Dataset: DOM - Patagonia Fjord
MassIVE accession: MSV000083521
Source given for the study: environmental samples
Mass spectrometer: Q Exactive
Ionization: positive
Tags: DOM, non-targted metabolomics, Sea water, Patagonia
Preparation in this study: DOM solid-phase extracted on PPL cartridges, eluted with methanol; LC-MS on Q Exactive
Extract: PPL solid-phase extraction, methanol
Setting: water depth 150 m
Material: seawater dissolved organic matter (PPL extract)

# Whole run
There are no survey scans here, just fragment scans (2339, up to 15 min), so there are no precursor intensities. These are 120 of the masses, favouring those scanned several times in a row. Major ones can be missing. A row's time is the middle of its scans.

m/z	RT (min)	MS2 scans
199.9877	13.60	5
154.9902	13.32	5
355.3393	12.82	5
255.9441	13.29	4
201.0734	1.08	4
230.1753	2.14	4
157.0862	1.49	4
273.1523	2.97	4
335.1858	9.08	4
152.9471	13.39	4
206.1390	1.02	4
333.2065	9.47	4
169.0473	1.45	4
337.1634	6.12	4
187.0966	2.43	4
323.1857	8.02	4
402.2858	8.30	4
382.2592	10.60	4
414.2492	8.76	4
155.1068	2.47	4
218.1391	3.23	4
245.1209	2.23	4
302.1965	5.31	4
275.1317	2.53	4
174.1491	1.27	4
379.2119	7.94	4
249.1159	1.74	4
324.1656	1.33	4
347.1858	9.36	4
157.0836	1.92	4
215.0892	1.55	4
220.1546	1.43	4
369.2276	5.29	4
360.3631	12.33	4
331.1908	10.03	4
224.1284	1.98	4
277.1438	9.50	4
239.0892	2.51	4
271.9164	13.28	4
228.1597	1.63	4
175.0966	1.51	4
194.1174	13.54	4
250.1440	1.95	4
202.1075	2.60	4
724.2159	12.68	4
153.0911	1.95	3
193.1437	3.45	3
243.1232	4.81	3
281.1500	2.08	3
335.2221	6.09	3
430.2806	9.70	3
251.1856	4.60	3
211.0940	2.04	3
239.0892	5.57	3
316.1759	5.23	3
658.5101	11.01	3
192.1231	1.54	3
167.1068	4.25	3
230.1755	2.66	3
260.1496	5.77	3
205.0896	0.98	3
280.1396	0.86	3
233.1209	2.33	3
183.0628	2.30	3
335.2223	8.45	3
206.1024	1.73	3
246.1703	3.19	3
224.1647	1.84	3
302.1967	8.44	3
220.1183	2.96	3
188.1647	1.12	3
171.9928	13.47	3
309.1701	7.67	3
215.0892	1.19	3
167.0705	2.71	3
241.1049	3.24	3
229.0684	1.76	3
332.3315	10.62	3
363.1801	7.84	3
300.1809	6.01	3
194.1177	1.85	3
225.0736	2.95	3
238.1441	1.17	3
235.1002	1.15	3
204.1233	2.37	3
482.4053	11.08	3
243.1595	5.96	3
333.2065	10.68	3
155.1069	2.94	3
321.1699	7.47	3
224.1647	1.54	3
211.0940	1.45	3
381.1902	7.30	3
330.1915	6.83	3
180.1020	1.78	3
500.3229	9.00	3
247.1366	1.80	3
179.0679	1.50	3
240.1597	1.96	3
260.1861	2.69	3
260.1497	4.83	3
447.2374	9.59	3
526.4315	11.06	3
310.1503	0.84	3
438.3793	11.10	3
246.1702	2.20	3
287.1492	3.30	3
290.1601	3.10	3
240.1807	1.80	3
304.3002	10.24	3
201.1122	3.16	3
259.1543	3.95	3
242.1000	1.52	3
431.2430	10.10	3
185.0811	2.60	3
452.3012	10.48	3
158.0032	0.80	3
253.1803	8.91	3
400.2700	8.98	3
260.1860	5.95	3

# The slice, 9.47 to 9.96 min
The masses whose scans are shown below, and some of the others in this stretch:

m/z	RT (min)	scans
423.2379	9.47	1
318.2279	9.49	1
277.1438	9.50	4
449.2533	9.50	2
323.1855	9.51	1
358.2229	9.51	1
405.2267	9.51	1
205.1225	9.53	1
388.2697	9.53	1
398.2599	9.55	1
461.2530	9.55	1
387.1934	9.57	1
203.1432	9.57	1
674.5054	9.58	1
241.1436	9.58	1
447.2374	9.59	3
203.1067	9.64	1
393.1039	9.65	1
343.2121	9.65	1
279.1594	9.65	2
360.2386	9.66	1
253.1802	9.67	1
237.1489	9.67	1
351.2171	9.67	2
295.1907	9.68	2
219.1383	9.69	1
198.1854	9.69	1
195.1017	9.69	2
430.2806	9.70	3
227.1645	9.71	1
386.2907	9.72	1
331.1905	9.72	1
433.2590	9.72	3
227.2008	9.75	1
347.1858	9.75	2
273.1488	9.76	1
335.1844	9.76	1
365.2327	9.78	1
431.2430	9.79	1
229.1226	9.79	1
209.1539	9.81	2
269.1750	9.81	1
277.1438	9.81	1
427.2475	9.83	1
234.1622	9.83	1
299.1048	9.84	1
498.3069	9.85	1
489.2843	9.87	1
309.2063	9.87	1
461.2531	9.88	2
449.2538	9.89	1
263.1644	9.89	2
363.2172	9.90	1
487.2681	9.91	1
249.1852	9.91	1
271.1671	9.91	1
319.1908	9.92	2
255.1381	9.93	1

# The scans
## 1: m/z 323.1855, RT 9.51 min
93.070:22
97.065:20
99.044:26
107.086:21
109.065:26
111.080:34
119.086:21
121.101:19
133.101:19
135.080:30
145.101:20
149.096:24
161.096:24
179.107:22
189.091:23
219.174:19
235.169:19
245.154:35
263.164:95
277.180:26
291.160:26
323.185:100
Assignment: The ion is C18H27O5+. Confidence 1.00.
Annotated peaks:
- m/z 93.070 C7H9+
- m/z 97.065 C6H9O+
- m/z 99.044 C5H7O2+
- m/z 107.086 C8H11+
- m/z 109.065 C7H9O+
- m/z 111.080 C7H11O+
- m/z 119.086 C9H11+
- m/z 161.096 C11H13O+ (loss of C7H14O4)
- m/z 179.107 C11H15O2+ (loss of C7H12O3)
- m/z 189.091 C12H13O2+ (loss of C6H14O3)
- m/z 219.174 C15H23O+ (loss of C3H4O4)
- m/z 235.169 C15H23O2+ (loss of C3H4O3)
- m/z 245.154 C16H21O2+ (loss of C2H6O3)
- m/z 263.164 C16H23O3+ (loss of C2H4O2)
- m/z 277.180 C17H25O3+ (loss of CH2O2)
- m/z 291.160 C17H23O4+ (loss of CH4O)
- m/z 323.185 precursor

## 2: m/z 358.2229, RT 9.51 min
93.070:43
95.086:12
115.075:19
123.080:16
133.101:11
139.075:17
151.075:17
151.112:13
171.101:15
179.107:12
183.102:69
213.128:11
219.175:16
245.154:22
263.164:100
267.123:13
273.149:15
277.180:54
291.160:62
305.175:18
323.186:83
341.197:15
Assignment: Likely formula C18H28O6 ([M+NH4]+, ion C18H32NO6+). Confidence 0.94.
Annotated peaks:
- m/z 93.070 C7H9+
- m/z 95.086 C7H11+
- m/z 115.075 C6H11O2+
- m/z 139.075 C8H11O2+
- m/z 151.075 C9H11O2+
- m/z 151.112 C10H15O+
- m/z 171.101 C9H15O3+ (loss of C9H17NO3)
- m/z 179.107 C11H15O2+ (loss of C7H17NO4)
- m/z 183.102 C10H15O3+ (loss of C8H17NO3)
- m/z 213.128 C15H17O+
- m/z 219.175 C15H23O+ (loss of C3H9NO5)
- m/z 245.154 C16H21O2+
- m/z 263.164 C16H23O3+
- m/z 273.149 C17H21O3+
- m/z 277.180 C17H25O3+
- m/z 291.160 C17H23O4+
- m/z 305.175 C18H25O4+ (loss of 2 H2O + NH3)
- m/z 323.186 C18H27O5+ (loss of H2O + NH3)
- m/z 341.197 C18H29O6+ (loss of NH3)

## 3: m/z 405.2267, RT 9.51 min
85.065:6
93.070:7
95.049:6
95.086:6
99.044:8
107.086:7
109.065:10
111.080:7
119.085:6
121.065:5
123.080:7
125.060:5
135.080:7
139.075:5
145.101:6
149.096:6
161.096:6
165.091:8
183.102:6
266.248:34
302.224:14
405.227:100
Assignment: Fragments with one fitting formula: 139.075 C8H11O2+, 119.085 C9H11+, 111.080 C7H11O+, 109.065 C7H9O+, 107.086 C8H11+, 99.044 C5H7O2+, 95.086 C7H11+, 95.049 C6H7O+, 93.070 C7H9+, 85.065 C5H9O+.

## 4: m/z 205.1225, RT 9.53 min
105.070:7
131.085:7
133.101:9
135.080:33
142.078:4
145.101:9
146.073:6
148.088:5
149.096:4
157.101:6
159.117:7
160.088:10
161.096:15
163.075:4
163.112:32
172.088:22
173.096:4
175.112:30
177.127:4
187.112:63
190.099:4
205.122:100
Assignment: The ion is C13H17O2+. Confidence 0.99.
Annotated peaks:
- m/z 105.070 C8H9+ (loss of C5H8O2)
- m/z 131.085 C10H11+ (loss of C3H6O2)
- m/z 157.101 C12H13+ (loss of CH4O2)
- m/z 159.117 C12H15+ (loss of CH2O2)
- m/z 160.088 C11H12O+•
- m/z 161.096 C11H13O+ (loss of C2H4O)
- m/z 163.075 C10H11O2+ (loss of C3H6)
- m/z 163.112 C11H15O+ (loss of C2H2O)
- m/z 172.088 C12H12O+•
- m/z 173.096 C12H13O+ (loss of CH4O)
- m/z 175.112 C12H15O+ (loss of CH2O)
- m/z 177.127 C12H17O+ (loss of CO)
- m/z 187.112 C13H15O+ (loss of H2O)
- m/z 205.122 precursor

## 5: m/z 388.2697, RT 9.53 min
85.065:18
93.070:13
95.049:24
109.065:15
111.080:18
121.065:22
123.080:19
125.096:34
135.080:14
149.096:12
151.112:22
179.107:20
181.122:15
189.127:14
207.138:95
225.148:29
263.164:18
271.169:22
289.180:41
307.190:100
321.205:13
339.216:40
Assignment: Likely formula C20H34O6 ([M+NH4]+, ion C20H38NO6+). Confidence 0.95.
Annotated peaks:
- m/z 85.065 C5H9O+
- m/z 93.070 C7H9+
- m/z 95.049 C6H7O+
- m/z 109.065 C7H9O+
- m/z 111.080 C7H11O+
- m/z 125.096 C8H13O+
- m/z 151.112 C10H15O+
- m/z 179.107 C11H15O2+
- m/z 181.122 C11H17O2+
- m/z 189.127 C13H17O+
- m/z 207.138 C13H19O2+
- m/z 271.169 C18H23O2+
- m/z 289.180 C18H25O3+
- m/z 307.190 C18H27O4+
- m/z 321.205 C19H29O4+
- m/z 339.216 C19H31O5+

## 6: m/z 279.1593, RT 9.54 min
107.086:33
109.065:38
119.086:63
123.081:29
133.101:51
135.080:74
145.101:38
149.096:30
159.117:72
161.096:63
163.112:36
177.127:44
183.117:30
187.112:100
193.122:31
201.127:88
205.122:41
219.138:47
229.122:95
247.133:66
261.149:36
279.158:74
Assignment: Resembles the [M+H-H2O]+ spectrum of artemisinin (CC1CCC2C(C)C(=O)OC3OC4(C)CCC1C32OO4, m/z 265.1434); the precursor differs by +CH2. Ion formula C16H23O4+. Most simply one more CH2 (methylated form or homolog), position undetermined. The link is tentative.
Annotated peaks:
- m/z 107.086 C8H11+ (loss of C8H12O4)
- m/z 109.065 C7H9O+ (loss of C9H14O3)
- m/z 119.086 C9H11+ (loss of C7H12O4)
- m/z 159.117 C12H15+ (loss of C4H8O4)
- m/z 161.096 C11H13O+ (loss of C5H10O3)
- m/z 163.112 C11H15O+ (loss of C5H8O3)
- m/z 177.127 C12H17O+ (loss of C4H6O3)
- m/z 183.117 C14H15+
- m/z 187.112 C13H15O+ (loss of C3H8O3)
- m/z 193.122 C12H17O2+ (loss of C4H6O2)
- m/z 201.127 C14H17O+ (loss of C2H6O3)
- m/z 205.122 C13H17O2+ (loss of C3H6O2)
- m/z 219.138 C14H19O2+ (loss of C2H4O2)
- m/z 229.122 C15H17O2+
- m/z 247.133 C15H19O3+ (loss of CH4O)
- m/z 261.149 C16H21O3+ (loss of H2O)
- m/z 279.158 precursor

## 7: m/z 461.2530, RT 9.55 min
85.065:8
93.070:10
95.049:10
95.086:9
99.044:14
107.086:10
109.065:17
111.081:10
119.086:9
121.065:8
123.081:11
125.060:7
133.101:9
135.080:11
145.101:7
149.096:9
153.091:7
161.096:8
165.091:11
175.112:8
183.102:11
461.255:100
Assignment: Tentative composition C26H37O7+. Confidence 0.75.
Annotated peaks:
- m/z 85.065 C5H9O+
- m/z 93.070 C7H9+
- m/z 95.049 C6H7O+
- m/z 95.086 C7H11+
- m/z 99.044 C5H7O2+
- m/z 107.086 C8H11+
- m/z 109.065 C7H9O+
- m/z 111.081 C7H11O+
- m/z 119.086 C9H11+
- m/z 153.091 C9H13O2+
- m/z 161.096 C11H13O+
- m/z 175.112 C12H15O+
- m/z 183.102 C10H15O3+
- m/z 461.255 precursor

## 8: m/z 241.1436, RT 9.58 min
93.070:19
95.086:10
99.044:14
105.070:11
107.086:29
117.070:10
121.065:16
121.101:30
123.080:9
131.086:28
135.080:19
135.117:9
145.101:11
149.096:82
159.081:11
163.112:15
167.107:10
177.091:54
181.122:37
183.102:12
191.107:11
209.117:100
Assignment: Likely formula C13H20O4 ([M+H]+, ion C13H21O4+). Confidence 0.92.
Annotated peaks:
- m/z 93.070 C7H9+ (loss of C6H12O4)
- m/z 95.086 C7H11+ (loss of C6H10O4)
- m/z 99.044 C5H7O2+ (loss of C8H14O2)
- m/z 105.070 C8H9+ (loss of C5H12O4)
- m/z 107.086 C8H11+ (loss of C5H10O4)
- m/z 117.070 C9H9+
- m/z 131.086 C10H11+
- m/z 135.117 C10H15+ (loss of C3H6O4)
- m/z 159.081 C11H11O+
- m/z 163.112 C11H15O+ (loss of C2H6O3)
- m/z 167.107 C10H15O2+ (loss of C3H6O2)
- m/z 177.091 C11H13O2+
- m/z 181.122 C11H17O2+ (loss of C2H4O2)
- m/z 183.102 C10H15O3+ (loss of C3H6O)
- m/z 191.107 C12H15O2+
- m/z 209.117 C12H17O3+ (loss of CH4O)

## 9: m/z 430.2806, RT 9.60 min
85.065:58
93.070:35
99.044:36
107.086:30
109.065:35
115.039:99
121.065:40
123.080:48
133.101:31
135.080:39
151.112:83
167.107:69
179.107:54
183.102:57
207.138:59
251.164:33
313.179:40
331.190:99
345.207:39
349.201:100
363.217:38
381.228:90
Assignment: Likely formula C22H36O7 ([M+NH4]+, ion C22H40NO7+). Confidence 0.95.
Annotated peaks:
- m/z 85.065 C5H9O+
- m/z 93.070 C7H9+
- m/z 99.044 C5H7O2+
- m/z 107.086 C8H11+
- m/z 109.065 C7H9O+
- m/z 115.039 C5H7O3+
- m/z 151.112 C10H15O+
- m/z 167.107 C10H15O2+
- m/z 179.107 C11H15O2+
- m/z 183.102 C10H15O3+
- m/z 207.138 C13H19O2+
- m/z 251.164 C15H23O3+ (loss of C7H17NO4)
- m/z 331.190 C20H27O4+
- m/z 345.207 C21H29O4+
- m/z 349.201 C20H29O5+
- m/z 363.217 C21H31O5+
- m/z 381.228 C21H33O6+

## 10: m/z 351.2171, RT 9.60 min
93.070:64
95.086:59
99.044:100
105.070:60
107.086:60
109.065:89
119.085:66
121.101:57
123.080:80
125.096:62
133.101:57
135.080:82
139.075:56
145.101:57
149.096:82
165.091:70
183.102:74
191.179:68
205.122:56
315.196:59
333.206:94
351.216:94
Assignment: The ion is C20H31O5+. Confidence 1.00.
Annotated peaks:
- m/z 93.070 C7H9+
- m/z 95.086 C7H11+
- m/z 99.044 C5H7O2+
- m/z 105.070 C8H9+
- m/z 107.086 C8H11+
- m/z 109.065 C7H9O+
- m/z 119.085 C9H11+
- m/z 125.096 C8H13O+
- m/z 139.075 C8H11O2+
- m/z 183.102 C10H15O3+ (loss of C10H16O2)
- m/z 191.179 C14H23+ (loss of C6H8O5)
- m/z 205.122 C13H17O2+ (loss of C7H14O3)
- m/z 315.196 C20H27O3+ (loss of 2 H2O)
- m/z 333.206 C20H29O4+ (loss of H2O)
- m/z 351.216 precursor

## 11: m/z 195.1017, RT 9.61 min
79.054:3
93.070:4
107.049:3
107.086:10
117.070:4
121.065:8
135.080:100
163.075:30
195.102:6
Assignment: The ion is C11H15O3+. Confidence 1.00.
Annotated peaks:
- m/z 93.070 C7H9+ (loss of C4H6O3)
- m/z 107.086 C8H11+ (loss of C3H4O3)
- m/z 163.075 C10H11O2+ (loss of CH4O)
- m/z 195.102 precursor

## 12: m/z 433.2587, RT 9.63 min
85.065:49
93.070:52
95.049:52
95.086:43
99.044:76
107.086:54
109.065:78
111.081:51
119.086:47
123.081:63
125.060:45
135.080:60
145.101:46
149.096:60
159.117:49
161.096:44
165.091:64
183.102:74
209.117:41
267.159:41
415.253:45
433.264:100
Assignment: The ion is C25H37O6+. Confidence 0.91.
Annotated peaks:
- m/z 85.065 C5H9O+
- m/z 93.070 C7H9+
- m/z 95.049 C6H7O+
- m/z 95.086 C7H11+
- m/z 99.044 C5H7O2+
- m/z 107.086 C8H11+
- m/z 109.065 C7H9O+
- m/z 111.081 C7H11O+
- m/z 119.086 C9H11+
- m/z 159.117 C12H15+
- m/z 161.096 C11H13O+
- m/z 183.102 C10H15O3+
- m/z 209.117 C12H17O3+
- m/z 267.159 C15H23O4+ (loss of C10H14O2)

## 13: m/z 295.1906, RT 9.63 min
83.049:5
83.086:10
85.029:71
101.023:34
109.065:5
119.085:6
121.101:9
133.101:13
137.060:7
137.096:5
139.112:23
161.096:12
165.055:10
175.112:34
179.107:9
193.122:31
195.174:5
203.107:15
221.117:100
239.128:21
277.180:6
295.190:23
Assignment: Likely formula C17H26O4 ([M+H]+, ion C17H27O4+). Confidence 0.86.
Annotated peaks:
- m/z 83.049 C5H7O+
- m/z 83.086 C6H11+
- m/z 85.029 C4H5O2+
- m/z 101.023 C4H5O3+ (loss of C13H22O)
- m/z 109.065 C7H9O+ (loss of C10H18O3)
- m/z 119.085 C9H11+ (loss of C8H16O4)
- m/z 137.060 C8H9O2+ (loss of C9H18O2)
- m/z 137.096 C9H13O+ (loss of C8H14O3)
- m/z 139.112 C9H15O+ (loss of C8H12O3)
- m/z 161.096 C11H13O+ (loss of C6H14O3)
- m/z 165.055 C9H9O3+ (loss of C8H18O)
- m/z 175.112 C12H15O+ (loss of C5H12O3)
- m/z 179.107 C11H15O2+ (loss of C6H12O2)
- m/z 193.122 C12H17O2+ (loss of C5H10O2)
- m/z 195.174 C13H23O+ (loss of C4H4O3)
- m/z 221.117 C13H17O3+ (loss of C4H10O)
- m/z 239.128 C13H19O4+ (loss of C4H8)
- m/z 277.180 C17H25O3+ (loss of H2O)
- m/z 295.190 precursor

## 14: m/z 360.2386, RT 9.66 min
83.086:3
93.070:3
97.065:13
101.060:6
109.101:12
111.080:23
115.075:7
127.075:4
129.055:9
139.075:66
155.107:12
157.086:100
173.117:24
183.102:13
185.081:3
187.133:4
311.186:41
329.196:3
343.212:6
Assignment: Likely formula C18H30O6 ([M+NH4]+, ion C18H34NO6+). Confidence 0.99.
Annotated peaks:
- m/z 97.065 C6H9O+
- m/z 101.060 C5H9O2+
- m/z 109.101 C8H13+
- m/z 111.080 C7H11O+
- m/z 115.075 C6H11O2+
- m/z 127.075 C7H11O2+
- m/z 129.055 C6H9O3+
- m/z 139.075 C8H11O2+
- m/z 155.107 C9H15O2+
- m/z 157.086 C8H13O3+
- m/z 173.117 C9H17O3+ (loss of C9H17NO3)
- m/z 183.102 C10H15O3+ (loss of C8H19NO3)
- m/z 311.186 C17H27O5+
- m/z 343.212 C18H31O6+ (loss of NH3)

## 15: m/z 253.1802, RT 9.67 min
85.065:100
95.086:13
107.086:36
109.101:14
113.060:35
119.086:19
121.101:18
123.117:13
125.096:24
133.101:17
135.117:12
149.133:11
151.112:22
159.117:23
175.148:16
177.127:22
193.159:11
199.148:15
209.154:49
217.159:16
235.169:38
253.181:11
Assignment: Likely formula C15H24O3 ([M+H]+, ion C15H25O3+). Confidence 0.85.
Annotated peaks:
- m/z 85.065 C5H9O+ (loss of C10H16O2)
- m/z 95.086 C7H11+ (loss of C8H14O3)
- m/z 107.086 C8H11+ (loss of C7H14O3)
- m/z 109.101 C8H13+ (loss of C7H12O3)
- m/z 113.060 C6H9O2+ (loss of C9H16O)
- m/z 119.086 C9H11+ (loss of C6H14O3)
- m/z 123.117 C9H15+ (loss of C6H10O3)
- m/z 125.096 C8H13O+ (loss of C7H12O2)
- m/z 135.117 C10H15+ (loss of C5H10O3)
- m/z 149.133 C11H17+ (loss of C4H8O3)
- m/z 151.112 C10H15O+ (loss of C5H10O2)
- m/z 159.117 C12H15+
- m/z 175.148 C13H19+ (loss of C2H6O3)
- m/z 177.127 C12H17O+ (loss of C3H8O2)
- m/z 193.159 C13H21O+ (loss of C2H4O2)
- m/z 199.148 C15H19+ (loss of 3 H2O)
- m/z 209.154 C13H21O2+ (loss of C2H4O)
- m/z 217.159 C15H21O+ (loss of 2 H2O)
- m/z 235.169 C15H23O2+ (loss of H2O)
- m/z 253.181 precursor

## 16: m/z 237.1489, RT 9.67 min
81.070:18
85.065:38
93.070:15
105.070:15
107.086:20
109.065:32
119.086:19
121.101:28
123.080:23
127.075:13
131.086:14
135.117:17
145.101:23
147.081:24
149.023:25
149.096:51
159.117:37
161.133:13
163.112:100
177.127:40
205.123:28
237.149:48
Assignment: The ion is C14H21O3+. Confidence 1.00.
Annotated peaks:
- m/z 81.070 C6H9+ (loss of C8H12O3)
- m/z 85.065 C5H9O+ (loss of C9H12O2)
- m/z 93.070 C7H9+ (loss of C7H12O3)
- m/z 105.070 C8H9+ (loss of C6H12O3)
- m/z 107.086 C8H11+ (loss of C6H10O3)
- m/z 109.065 C7H9O+ (loss of C7H12O2)
- m/z 119.086 C9H11+ (loss of C5H10O3)
- m/z 127.075 C7H11O2+ (loss of C7H10O)
- m/z 131.086 C10H11+ (loss of C4H10O3)
- m/z 135.117 C10H15+ (loss of C4H6O3)
- m/z 147.081 C10H11O+ (loss of C4H10O2)
- m/z 159.117 C12H15+ (loss of C2H6O3)
- m/z 161.133 C12H17+ (loss of C2H4O3)
- m/z 163.112 C11H15O+ (loss of C3H6O2)
- m/z 177.127 C12H17O+ (loss of C2H4O2)
- m/z 205.123 C13H17O2+ (loss of CH4O)
- m/z 237.149 precursor

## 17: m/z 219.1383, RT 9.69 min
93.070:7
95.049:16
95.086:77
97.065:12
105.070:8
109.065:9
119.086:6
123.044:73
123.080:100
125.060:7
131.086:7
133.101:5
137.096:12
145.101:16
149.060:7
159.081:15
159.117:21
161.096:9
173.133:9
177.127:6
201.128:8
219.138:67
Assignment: The ion is C14H19O2+. Confidence 1.00.
Annotated peaks:
- m/z 93.070 C7H9+ (loss of C7H10O2)
- m/z 95.049 C6H7O+ (loss of C8H12O)
- m/z 95.086 C7H11+ (loss of C7H8O2)
- m/z 97.065 C6H9O+ (loss of C8H10O)
- m/z 105.070 C8H9+ (loss of C6H10O2)
- m/z 109.065 C7H9O+ (loss of C7H10O)
- m/z 119.086 C9H11+ (loss of C5H8O2)
- m/z 123.044 C7H7O2+ (loss of C7H12)
- m/z 131.086 C10H11+ (loss of C4H8O2)
- m/z 137.096 C9H13O+ (loss of C5H6O)
- m/z 149.060 C9H9O2+ (loss of C5H10)
- m/z 159.081 C11H11O+ (loss of C3H8O)
- m/z 159.117 C12H15+ (loss of C2H4O2)
- m/z 161.096 C11H13O+ (loss of C3H6O)
- m/z 173.133 C13H17+ (loss of CH2O2)
- m/z 177.127 C12H17O+ (loss of C2H2O)
- m/z 201.128 C14H17O+ (loss of H2O)
- m/z 219.138 precursor

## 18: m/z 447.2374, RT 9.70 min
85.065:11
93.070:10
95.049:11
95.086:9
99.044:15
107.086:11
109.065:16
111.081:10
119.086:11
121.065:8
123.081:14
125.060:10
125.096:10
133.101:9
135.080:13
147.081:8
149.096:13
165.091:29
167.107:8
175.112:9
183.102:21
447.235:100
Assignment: Candidate ion formulas, none certain: C25H35O7+ 0.53. Top candidate: [M+H]+ of C25H34O7. If C25H35O7+: assigned ions: 183.102 C10H15O3+, 175.112 C12H15O+, 167.107 C10H15O2+, 147.081 C10H11O+, 125.096 C8H13O+, 119.086 C9H11+, 111.081 C7H11O+, 109.065 C7H9O+, 107.086 C8H11+, 99.044 C5H7O2+, 95.086 C7H11+, 95.049 C6H7O+, 93.070 C7H9+, 85.065 C5H9O+. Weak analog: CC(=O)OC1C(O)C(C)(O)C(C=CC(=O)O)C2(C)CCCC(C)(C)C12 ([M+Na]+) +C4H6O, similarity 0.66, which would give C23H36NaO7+.

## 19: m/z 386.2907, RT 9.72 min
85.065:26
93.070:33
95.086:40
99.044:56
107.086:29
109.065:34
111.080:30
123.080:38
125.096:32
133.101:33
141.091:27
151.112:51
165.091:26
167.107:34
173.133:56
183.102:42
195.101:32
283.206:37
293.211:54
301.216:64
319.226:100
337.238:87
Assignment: The ion is C21H40NO5+. Confidence 0.99.
Annotated peaks:
- m/z 85.065 C5H9O+
- m/z 93.070 C7H9+
- m/z 95.086 C7H11+
- m/z 99.044 C5H7O2+
- m/z 107.086 C8H11+
- m/z 109.065 C7H9O+
- m/z 111.080 C7H11O+
- m/z 125.096 C8H13O+
- m/z 141.091 C8H13O2+
- m/z 151.112 C10H15O+
- m/z 167.107 C10H15O2+
- m/z 173.133 C13H17+
- m/z 183.102 C10H15O3+
- m/z 195.101 C11H15O3+
- m/z 283.206 C20H27O+
- m/z 293.211 C18H29O3+
- m/z 301.216 C20H29O2+
- m/z 319.226 C20H31O3+
- m/z 337.238 C20H33O4+

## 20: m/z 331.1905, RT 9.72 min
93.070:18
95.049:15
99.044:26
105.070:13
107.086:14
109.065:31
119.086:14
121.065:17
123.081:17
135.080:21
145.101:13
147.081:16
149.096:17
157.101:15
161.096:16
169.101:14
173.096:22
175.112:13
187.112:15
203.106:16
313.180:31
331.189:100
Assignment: The ion is C20H27O4+. Confidence 0.99.
Annotated peaks:
- m/z 93.070 C7H9+
- m/z 95.049 C6H7O+
- m/z 99.044 C5H7O2+
- m/z 105.070 C8H9+
- m/z 107.086 C8H11+
- m/z 109.065 C7H9O+
- m/z 119.086 C9H11+
- m/z 147.081 C10H11O+ (loss of C10H16O3)
- m/z 157.101 C12H13+ (loss of C8H14O4)
- m/z 161.096 C11H13O+ (loss of C9H14O3)
- m/z 169.101 C13H13+ (loss of C7H14O4)
- m/z 173.096 C12H13O+ (loss of C8H14O3)
- m/z 175.112 C12H15O+ (loss of C8H12O3)
- m/z 187.112 C13H15O+ (loss of C7H12O3)
- m/z 203.106 C13H15O2+ (loss of C7H12O2)
- m/z 313.180 C20H25O3+ (loss of H2O)
- m/z 331.189 precursor

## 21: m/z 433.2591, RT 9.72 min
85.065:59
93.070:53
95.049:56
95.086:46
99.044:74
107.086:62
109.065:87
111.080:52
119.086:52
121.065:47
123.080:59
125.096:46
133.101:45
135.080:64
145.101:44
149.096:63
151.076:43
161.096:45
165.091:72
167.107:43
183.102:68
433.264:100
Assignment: The ion is C25H37O6+. Confidence 0.91.
Annotated peaks:
- m/z 85.065 C5H9O+
- m/z 93.070 C7H9+
- m/z 95.049 C6H7O+
- m/z 95.086 C7H11+
- m/z 99.044 C5H7O2+
- m/z 107.086 C8H11+
- m/z 109.065 C7H9O+
- m/z 111.080 C7H11O+
- m/z 119.086 C9H11+
- m/z 125.096 C8H13O+
- m/z 151.076 C9H11O2+
- m/z 161.096 C11H13O+
- m/z 167.107 C10H15O2+
- m/z 183.102 C10H15O3+
- m/z 433.264 precursor

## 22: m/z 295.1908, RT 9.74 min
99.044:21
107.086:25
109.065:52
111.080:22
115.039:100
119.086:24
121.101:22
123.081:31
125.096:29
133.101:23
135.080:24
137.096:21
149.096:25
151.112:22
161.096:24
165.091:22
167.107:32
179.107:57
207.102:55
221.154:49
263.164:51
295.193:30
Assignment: The ion is C17H27O4+. Confidence 1.00.
Annotated peaks:
- m/z 99.044 C5H7O2+ (loss of C12H20O2)
- m/z 107.086 C8H11+ (loss of C9H16O4)
- m/z 109.065 C7H9O+ (loss of C10H18O3)
- m/z 111.080 C7H11O+ (loss of C10H16O3)
- m/z 115.039 C5H7O3+ (loss of C12H20O)
- m/z 119.086 C9H11+ (loss of C8H16O4)
- m/z 125.096 C8H13O+ (loss of C9H14O3)
- m/z 137.096 C9H13O+ (loss of C8H14O3)
- m/z 151.112 C10H15O+ (loss of C7H12O3)
- m/z 161.096 C11H13O+ (loss of C6H14O3)
- m/z 167.107 C10H15O2+ (loss of C7H12O2)
- m/z 179.107 C11H15O2+ (loss of C6H12O2)
- m/z 207.102 C12H15O3+ (loss of C5H12O)
- m/z 221.154 C14H21O2+ (loss of C3H6O2)
- m/z 263.164 C16H23O3+ (loss of CH4O)
- m/z 295.193 precursor

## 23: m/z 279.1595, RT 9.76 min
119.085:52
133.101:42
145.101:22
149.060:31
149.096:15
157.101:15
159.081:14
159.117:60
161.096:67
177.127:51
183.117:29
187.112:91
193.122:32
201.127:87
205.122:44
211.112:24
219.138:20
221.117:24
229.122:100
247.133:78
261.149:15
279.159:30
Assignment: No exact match. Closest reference: artemisinin, CC1CCC2C(C)C(=O)OC3OC4(C)CCC1C32OO4 ([M+H-H2O]+ 265.1434), shifted by +14.0157 (+CH2). That gives C16H23O4+. The scaffold is a hypothesis.
Annotated peaks:
- m/z 119.085 C9H11+ (loss of C7H12O4)
- m/z 157.101 C12H13+ (loss of C4H10O4)
- m/z 159.081 C11H11O+ (loss of C5H12O3)
- m/z 159.117 C12H15+ (loss of C4H8O4)
- m/z 161.096 C11H13O+ (loss of C5H10O3)
- m/z 177.127 C12H17O+ (loss of C4H6O3)
- m/z 183.117 C14H15+
- m/z 187.112 C13H15O+ (loss of C3H8O3)
- m/z 193.122 C12H17O2+ (loss of C4H6O2)
- m/z 201.127 C14H17O+ (loss of C2H6O3)
- m/z 205.122 C13H17O2+ (loss of C3H6O2)
- m/z 211.112 C15H15O+
- m/z 219.138 C14H19O2+ (loss of C2H4O2)
- m/z 221.117 C13H17O3+ (loss of C3H6O)
- m/z 229.122 C15H17O2+
- m/z 247.133 C15H19O3+ (loss of CH4O)
- m/z 261.149 C16H21O3+ (loss of H2O)
- m/z 279.159 precursor

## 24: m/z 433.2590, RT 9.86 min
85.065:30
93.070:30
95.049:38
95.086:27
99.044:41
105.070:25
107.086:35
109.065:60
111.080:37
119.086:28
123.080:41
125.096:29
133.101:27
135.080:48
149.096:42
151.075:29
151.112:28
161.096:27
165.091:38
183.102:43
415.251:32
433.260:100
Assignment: The ion is C25H37O6+. Confidence 0.91.
Annotated peaks:
- m/z 85.065 C5H9O+
- m/z 93.070 C7H9+
- m/z 95.049 C6H7O+
- m/z 95.086 C7H11+
- m/z 99.044 C5H7O2+
- m/z 105.070 C8H9+
- m/z 107.086 C8H11+
- m/z 109.065 C7H9O+
- m/z 111.080 C7H11O+
- m/z 119.086 C9H11+
- m/z 125.096 C8H13O+
- m/z 151.075 C9H11O2+
- m/z 151.112 C10H15O+
- m/z 161.096 C11H13O+
- m/z 183.102 C10H15O3+
- m/z 433.260 precursor

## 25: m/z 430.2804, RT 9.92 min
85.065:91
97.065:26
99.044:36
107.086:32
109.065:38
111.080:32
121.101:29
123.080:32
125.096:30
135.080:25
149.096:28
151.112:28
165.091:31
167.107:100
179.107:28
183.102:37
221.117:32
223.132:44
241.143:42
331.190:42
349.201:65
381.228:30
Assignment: The ion is C22H40NO7+. Confidence 0.91.
Annotated peaks:
- m/z 85.065 C5H9O+
- m/z 97.065 C6H9O+
- m/z 99.044 C5H7O2+
- m/z 107.086 C8H11+
- m/z 109.065 C7H9O+
- m/z 111.080 C7H11O+
- m/z 125.096 C8H13O+
- m/z 151.112 C10H15O+
- m/z 167.107 C10H15O2+
- m/z 179.107 C11H15O2+
- m/z 183.102 C10H15O3+
- m/z 221.117 C13H17O3+
- m/z 223.132 C13H19O3+
- m/z 241.143 C13H21O4+ (loss of C9H19NO3)
- m/z 331.190 C20H27O4+
- m/z 349.201 C20H29O5+
- m/z 381.228 C21H33O6+

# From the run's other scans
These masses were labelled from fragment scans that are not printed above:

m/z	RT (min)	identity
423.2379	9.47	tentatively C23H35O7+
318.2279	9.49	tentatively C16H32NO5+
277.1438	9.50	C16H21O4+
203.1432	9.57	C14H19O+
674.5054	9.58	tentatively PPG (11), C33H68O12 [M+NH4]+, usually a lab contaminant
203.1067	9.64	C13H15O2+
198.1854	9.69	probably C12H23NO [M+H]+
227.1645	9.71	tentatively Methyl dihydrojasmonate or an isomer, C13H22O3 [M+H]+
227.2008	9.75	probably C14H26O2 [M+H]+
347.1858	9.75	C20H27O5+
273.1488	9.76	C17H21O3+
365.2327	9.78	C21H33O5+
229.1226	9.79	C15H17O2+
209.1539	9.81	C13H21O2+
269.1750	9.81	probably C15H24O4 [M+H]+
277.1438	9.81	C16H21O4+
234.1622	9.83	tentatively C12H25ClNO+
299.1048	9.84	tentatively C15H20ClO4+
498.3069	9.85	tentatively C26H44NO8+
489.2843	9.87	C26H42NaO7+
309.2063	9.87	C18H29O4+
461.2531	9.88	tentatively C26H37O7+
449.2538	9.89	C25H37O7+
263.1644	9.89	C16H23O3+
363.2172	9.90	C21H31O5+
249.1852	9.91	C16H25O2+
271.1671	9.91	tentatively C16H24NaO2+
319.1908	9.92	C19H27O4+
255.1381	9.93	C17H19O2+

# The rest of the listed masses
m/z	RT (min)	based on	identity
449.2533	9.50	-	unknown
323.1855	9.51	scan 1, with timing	probably [M+H-H2O]+ of the molecule that gives 358.2229 (C18H28O6)
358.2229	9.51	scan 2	probably C18H28O6 [M+NH4]+
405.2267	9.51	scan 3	unknown
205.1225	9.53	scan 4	C13H17O2+
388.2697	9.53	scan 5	probably C20H34O6 [M+NH4]+
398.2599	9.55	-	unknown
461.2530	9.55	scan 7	tentatively C26H37O7+
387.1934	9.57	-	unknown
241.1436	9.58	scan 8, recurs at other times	probably C13H20O4 [M+H]+ (perhaps background, or a peak's tail)
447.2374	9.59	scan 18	unknown
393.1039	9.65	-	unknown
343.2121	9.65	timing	probably [M+H]+ of the molecule that gives 360.2386 (C18H30O6)
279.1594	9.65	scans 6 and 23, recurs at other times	C16H23O4+ (perhaps background, or a peak's tail)
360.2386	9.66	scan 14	probably C18H30O6 [M+NH4]+
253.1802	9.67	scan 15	probably C15H24O3 [M+H]+
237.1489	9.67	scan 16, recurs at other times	C14H21O3+ (perhaps background, or a peak's tail)
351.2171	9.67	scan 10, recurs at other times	C20H31O5+ (perhaps background, or a peak's tail)
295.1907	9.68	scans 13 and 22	probably C17H26O4 [M+H]+
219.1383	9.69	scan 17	C14H19O2+
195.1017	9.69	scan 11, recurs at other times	C11H15O3+ (perhaps background, or a peak's tail)
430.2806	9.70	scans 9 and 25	probably C22H36O7 [M+NH4]+
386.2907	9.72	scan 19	C21H40NO5+
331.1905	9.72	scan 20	C20H27O4+
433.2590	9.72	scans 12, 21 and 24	C25H37O6+
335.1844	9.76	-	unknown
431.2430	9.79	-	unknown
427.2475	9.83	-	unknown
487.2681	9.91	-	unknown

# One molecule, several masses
- At 9.51 min, 2 masses probably come from one molecule, C18H28O6: 358.2229 [M+NH4]+ and 323.1855 [M+H-H2O]+.
- At 9.66 min, 2 masses probably come from one molecule, C18H30O6: 360.2386 [M+NH4]+ and 343.2121 [M+H]+.